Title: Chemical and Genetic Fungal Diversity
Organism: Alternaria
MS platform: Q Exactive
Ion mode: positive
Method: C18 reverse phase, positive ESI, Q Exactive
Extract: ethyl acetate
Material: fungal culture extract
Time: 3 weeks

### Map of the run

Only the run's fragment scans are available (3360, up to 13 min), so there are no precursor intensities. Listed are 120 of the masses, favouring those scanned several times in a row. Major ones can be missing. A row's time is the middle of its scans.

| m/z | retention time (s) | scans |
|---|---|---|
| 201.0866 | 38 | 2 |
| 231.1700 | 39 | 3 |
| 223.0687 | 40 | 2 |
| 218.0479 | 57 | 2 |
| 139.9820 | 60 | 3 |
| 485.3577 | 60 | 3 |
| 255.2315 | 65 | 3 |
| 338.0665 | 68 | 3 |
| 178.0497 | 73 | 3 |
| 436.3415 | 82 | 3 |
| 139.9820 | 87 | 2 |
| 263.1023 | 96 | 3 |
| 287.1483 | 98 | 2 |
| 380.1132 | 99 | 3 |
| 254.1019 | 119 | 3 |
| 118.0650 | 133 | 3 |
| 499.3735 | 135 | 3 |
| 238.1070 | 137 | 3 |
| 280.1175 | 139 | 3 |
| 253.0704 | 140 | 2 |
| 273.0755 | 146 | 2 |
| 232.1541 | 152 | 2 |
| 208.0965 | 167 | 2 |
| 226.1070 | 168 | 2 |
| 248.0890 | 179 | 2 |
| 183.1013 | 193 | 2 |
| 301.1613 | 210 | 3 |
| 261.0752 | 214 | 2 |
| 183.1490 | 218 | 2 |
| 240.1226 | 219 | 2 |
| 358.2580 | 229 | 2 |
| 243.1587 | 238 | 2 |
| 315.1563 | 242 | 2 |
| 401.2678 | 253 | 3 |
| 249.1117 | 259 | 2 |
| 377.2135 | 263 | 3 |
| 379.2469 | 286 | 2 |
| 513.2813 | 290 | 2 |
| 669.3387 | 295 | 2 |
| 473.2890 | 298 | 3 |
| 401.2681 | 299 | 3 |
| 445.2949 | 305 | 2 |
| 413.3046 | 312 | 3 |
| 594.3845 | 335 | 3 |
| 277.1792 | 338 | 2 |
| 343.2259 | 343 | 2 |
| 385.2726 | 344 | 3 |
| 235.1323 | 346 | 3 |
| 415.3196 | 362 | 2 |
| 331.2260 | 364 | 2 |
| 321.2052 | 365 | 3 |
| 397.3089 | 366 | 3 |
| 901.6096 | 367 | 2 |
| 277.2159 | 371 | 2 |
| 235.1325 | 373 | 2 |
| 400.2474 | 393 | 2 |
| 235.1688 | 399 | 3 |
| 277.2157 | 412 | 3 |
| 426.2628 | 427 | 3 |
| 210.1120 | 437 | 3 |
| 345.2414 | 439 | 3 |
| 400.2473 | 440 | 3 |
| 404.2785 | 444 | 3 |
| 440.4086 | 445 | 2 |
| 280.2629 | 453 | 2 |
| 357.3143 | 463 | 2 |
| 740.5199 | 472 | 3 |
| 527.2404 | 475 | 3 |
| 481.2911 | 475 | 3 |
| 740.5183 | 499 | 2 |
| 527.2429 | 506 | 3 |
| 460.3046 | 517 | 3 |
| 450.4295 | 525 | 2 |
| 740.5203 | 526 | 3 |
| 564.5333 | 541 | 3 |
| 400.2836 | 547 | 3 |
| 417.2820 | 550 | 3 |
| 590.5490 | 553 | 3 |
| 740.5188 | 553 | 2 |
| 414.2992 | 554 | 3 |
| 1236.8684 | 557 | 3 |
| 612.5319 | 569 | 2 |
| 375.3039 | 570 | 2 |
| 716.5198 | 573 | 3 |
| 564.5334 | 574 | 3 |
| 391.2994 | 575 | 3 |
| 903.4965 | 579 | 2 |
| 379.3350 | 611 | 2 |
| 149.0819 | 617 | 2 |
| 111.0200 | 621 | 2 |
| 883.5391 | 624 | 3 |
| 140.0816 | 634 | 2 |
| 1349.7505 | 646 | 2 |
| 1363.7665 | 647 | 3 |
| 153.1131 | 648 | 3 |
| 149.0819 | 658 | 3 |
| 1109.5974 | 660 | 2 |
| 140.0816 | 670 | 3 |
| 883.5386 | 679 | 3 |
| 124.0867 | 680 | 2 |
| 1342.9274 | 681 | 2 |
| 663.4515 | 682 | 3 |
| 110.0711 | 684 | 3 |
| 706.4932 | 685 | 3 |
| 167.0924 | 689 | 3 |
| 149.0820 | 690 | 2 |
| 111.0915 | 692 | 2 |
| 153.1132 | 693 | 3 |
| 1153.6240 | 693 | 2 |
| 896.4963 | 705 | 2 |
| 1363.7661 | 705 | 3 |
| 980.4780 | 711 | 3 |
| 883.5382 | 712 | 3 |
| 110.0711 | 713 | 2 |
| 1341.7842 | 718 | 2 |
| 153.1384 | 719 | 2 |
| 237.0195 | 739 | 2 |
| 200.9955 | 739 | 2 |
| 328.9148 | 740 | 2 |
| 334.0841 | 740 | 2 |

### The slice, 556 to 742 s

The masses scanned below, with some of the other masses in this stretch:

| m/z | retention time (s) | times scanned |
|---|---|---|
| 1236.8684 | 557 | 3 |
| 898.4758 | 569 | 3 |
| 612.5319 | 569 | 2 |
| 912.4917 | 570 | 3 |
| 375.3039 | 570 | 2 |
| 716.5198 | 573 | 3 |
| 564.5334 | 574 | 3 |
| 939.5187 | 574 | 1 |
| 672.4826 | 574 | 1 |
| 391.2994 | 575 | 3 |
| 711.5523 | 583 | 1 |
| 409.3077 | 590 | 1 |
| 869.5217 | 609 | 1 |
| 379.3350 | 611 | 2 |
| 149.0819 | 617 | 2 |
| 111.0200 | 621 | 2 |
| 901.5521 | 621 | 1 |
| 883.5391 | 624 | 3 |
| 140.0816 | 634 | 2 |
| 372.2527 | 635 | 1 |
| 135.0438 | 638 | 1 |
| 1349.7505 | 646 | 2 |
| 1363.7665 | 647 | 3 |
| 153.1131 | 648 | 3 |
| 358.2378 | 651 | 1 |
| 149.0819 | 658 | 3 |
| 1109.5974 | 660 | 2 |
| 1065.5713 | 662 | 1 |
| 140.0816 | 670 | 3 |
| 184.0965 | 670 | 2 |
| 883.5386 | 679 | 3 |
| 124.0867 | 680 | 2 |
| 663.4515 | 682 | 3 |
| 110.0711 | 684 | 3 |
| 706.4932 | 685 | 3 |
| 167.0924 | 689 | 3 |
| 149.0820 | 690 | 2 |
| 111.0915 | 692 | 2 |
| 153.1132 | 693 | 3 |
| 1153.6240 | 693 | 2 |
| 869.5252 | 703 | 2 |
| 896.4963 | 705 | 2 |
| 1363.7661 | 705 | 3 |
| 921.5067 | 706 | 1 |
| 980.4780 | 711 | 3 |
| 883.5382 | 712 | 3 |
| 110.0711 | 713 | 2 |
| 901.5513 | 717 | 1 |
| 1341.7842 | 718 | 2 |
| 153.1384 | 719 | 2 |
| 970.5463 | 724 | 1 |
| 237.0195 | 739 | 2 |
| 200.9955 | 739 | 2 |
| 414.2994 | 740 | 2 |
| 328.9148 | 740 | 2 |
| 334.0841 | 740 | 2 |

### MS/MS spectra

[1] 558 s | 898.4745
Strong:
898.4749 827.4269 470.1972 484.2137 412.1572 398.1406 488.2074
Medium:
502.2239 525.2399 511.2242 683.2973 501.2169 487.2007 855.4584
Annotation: No confident match or formula.

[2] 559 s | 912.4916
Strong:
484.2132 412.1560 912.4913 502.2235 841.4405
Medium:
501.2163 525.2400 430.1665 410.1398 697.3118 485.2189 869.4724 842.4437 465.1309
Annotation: Unassigned.

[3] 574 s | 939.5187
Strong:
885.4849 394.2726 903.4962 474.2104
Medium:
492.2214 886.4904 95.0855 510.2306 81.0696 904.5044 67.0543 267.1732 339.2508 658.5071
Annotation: Losses from the precursor: 2 H2O to 903.4962, 3 H2O to 885.4849. Small ions: 95.0855 C7H11+, 81.0696 C6H9+, 67.0543 C5H7+.

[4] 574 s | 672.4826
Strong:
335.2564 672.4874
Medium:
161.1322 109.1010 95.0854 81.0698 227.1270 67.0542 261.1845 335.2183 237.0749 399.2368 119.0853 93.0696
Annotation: Small ions: 161.1322 C12H17+, 119.0853 C9H11+, 109.1010 C8H13+, 95.0854 C7H11+, 93.0696 C7H9+, 81.0698 C6H9+, 67.0542 C5H7+.

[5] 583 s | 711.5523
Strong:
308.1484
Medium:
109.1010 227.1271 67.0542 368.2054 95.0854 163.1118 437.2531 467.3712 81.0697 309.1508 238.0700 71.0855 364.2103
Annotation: Likely formula C40H71NO8 ([M+NH4]+, ion C40H75N2O8+). A better scan would help confirm this. Estimated probability 0.74.
Assigned peaks: 67.0542 = C5H7+; 71.0855 = C5H11+; 81.0697 = C6H9+; 95.0854 = C7H11+; 109.1010 = C8H13+; 163.1118 = C11H15O+; 227.1271 = C12H19O4+; 238.0700 = C11H12NO5+; 308.1484 = C16H22NO5+; 364.2103 = C20H30NO5+; 368.2054 = C19H30NO6+; 467.3712 = C28H51O5+

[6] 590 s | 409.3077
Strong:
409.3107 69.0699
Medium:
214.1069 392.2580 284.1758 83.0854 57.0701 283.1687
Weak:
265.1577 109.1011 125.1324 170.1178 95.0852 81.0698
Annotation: Tentative composition C28H41O2+. Estimated probability 0.77.
Assigned peaks: 57.0701 = C4H9+; 69.0699 = C5H9+; 81.0698 = C6H9+; 83.0854 = C6H11+; 95.0852 = C7H11+; 109.1011 = C8H13+; 125.1324 = C9H17+; 265.1577 = C19H21O+; 283.1687 = C19H23O2+; 284.1758 = C19H24O2+•; 409.3107 = precursor

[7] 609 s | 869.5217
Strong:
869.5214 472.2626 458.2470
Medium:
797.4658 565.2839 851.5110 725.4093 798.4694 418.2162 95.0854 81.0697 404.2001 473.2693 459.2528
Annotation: Losses from the precursor: H2O to 851.5110. Small ions: 95.0854 C7H11+, 81.0697 C6H9+.

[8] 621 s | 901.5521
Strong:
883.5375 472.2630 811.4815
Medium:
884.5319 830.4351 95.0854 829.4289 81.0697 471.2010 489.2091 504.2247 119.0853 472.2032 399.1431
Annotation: Small ions: 119.0853 C9H11+, 95.0854 C7H11+, 81.0697 C6H9+.

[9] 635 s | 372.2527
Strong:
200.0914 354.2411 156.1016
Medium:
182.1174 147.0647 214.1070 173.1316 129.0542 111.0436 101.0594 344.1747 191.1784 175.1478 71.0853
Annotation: Losses from the precursor: H2O to 354.2411. Small ions: 173.1316 C13H17+, 156.1016 C8H14NO2+, 129.0542 C6H9O3+, 111.0436 C6H7O2+, 101.0594 C5H9O2+, 71.0853 C5H11+.

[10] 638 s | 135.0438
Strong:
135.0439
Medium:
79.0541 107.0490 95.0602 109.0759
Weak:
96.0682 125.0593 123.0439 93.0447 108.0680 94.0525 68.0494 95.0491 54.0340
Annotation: Ion formula C8H7O2+; adduct and structure open.

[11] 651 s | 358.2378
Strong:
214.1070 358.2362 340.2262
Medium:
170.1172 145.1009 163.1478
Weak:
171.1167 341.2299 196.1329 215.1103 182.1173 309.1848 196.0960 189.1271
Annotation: Losses from the precursor: H2O to 340.2262. Small ions: 171.1167 C13H15+, 170.1172 C9H16NO2+, 163.1478 C12H19+, 145.1009 C11H13+.

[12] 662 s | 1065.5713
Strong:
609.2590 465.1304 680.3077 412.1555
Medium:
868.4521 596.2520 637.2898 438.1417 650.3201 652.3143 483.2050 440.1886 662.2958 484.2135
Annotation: No annotation.

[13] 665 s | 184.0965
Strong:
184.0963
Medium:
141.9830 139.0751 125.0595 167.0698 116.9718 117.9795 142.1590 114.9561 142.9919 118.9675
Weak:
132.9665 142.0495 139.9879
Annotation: Ion formula C9H14NO3+; adduct and structure open.

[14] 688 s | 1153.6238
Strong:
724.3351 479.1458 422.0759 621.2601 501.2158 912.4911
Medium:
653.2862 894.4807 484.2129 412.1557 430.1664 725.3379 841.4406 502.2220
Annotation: Unknown.

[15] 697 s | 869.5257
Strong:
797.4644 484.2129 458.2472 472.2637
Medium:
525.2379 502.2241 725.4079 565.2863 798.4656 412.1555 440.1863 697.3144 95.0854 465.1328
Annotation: Small ions: 95.0854 C7H11+.

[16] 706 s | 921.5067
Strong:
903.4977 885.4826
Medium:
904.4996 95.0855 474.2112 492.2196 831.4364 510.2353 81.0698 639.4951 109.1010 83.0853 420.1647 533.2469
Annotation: Losses from the precursor: H2O to 903.4977. Small ions: 109.1010 C8H13+, 95.0855 C7H11+, 83.0853 C6H11+, 81.0698 C6H9+.

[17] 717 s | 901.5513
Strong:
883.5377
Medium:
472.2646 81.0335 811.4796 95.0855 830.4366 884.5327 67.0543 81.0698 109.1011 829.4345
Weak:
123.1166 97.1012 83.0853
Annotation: Small ions: 123.1166 C9H15+, 109.1011 C8H13+, 97.1012 C7H13+, 95.0855 C7H11+, 83.0853 C6H11+, 81.0698 C6H9+, 81.0335 C5H5O+, 67.0543 C5H7+.

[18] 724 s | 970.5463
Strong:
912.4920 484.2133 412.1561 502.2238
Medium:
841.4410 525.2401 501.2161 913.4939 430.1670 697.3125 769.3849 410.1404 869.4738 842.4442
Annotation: No annotation.

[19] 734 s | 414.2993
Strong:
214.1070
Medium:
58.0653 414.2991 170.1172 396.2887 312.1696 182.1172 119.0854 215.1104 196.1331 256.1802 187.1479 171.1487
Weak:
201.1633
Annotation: Likely formula C26H39NO3 ([M+H]+, ion C26H40NO3+). Estimated probability 0.97.
Assigned peaks: 58.0653 = C3H8N+; 119.0854 = C9H11+; 170.1172 = C9H16NO2+; 182.1172 = C10H16NO2+; 187.1479 = C14H19+; 196.1331 = C11H18NO2+; 201.1633 = C15H21+; 396.2887 = C26H38NO2+ loss of H2O; 414.2991 = precursor
Chance of each structure for C26H39NO3 [M+H]+: CC=C(C)C1C=CC2CC(C)CC(C)C2C1C(O)=C1C(=O)C(C(C)CC)N(C)C1=O: 0.08; Trichobotrysin E, CC=C(C)C1C(C)=CC2CCCC(C)C2C1C(O)=C1C(=O)C(C(C)CC)N(C)C1=O: 0.08; something else: 0.84

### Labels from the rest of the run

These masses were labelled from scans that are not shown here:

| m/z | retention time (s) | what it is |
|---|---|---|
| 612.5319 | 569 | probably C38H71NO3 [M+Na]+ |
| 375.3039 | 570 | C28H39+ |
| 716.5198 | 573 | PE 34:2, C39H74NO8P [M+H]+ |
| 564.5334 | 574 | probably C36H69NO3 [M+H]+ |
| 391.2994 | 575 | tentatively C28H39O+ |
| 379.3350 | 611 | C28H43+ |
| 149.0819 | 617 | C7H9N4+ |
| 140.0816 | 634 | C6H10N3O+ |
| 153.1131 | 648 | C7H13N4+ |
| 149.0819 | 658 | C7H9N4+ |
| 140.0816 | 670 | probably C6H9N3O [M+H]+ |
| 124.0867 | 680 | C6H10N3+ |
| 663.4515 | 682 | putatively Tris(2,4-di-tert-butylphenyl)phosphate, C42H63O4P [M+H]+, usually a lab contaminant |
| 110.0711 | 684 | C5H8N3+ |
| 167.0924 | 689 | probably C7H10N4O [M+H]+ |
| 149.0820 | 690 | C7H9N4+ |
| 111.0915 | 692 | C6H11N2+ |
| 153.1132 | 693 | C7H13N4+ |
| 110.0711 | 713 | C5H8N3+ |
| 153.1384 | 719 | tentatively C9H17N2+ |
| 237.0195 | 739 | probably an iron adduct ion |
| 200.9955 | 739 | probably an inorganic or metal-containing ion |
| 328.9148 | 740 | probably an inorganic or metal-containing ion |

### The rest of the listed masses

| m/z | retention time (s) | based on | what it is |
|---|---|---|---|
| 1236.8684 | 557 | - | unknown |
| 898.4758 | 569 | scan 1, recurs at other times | unknown (perhaps background, or a peak's tail) |
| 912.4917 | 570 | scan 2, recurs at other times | unknown (perhaps background, or a peak's tail) |
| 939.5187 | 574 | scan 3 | unknown |
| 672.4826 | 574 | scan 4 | unknown |
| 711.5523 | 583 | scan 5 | probably C40H71NO8 [M+NH4]+ |
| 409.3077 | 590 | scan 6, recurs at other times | tentatively C28H41O2+ (perhaps background, or a peak's tail) |
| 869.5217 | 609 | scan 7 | unknown |
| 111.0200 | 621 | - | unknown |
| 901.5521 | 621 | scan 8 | unknown |
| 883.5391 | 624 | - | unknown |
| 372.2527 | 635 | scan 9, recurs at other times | unknown (perhaps background, or a peak's tail) |
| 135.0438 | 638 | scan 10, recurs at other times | probably C8H7O2+ (perhaps background, or a peak's tail) |
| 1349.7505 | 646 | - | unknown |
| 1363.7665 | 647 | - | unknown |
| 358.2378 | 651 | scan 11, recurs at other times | unknown (perhaps background, or a peak's tail) |
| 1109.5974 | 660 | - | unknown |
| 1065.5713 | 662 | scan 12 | unknown |
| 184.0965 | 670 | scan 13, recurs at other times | probably C9H14NO3+ (perhaps background, or a peak's tail) |
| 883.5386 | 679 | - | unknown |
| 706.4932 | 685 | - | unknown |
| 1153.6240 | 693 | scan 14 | unknown |
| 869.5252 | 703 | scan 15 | unknown |
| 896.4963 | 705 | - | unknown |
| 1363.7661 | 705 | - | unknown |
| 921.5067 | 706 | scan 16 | unknown |
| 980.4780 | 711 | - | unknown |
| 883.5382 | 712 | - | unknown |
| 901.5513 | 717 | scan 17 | unknown |
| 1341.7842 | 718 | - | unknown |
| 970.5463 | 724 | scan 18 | unknown |
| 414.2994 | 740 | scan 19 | probably C26H39NO3 [M+H]+ |
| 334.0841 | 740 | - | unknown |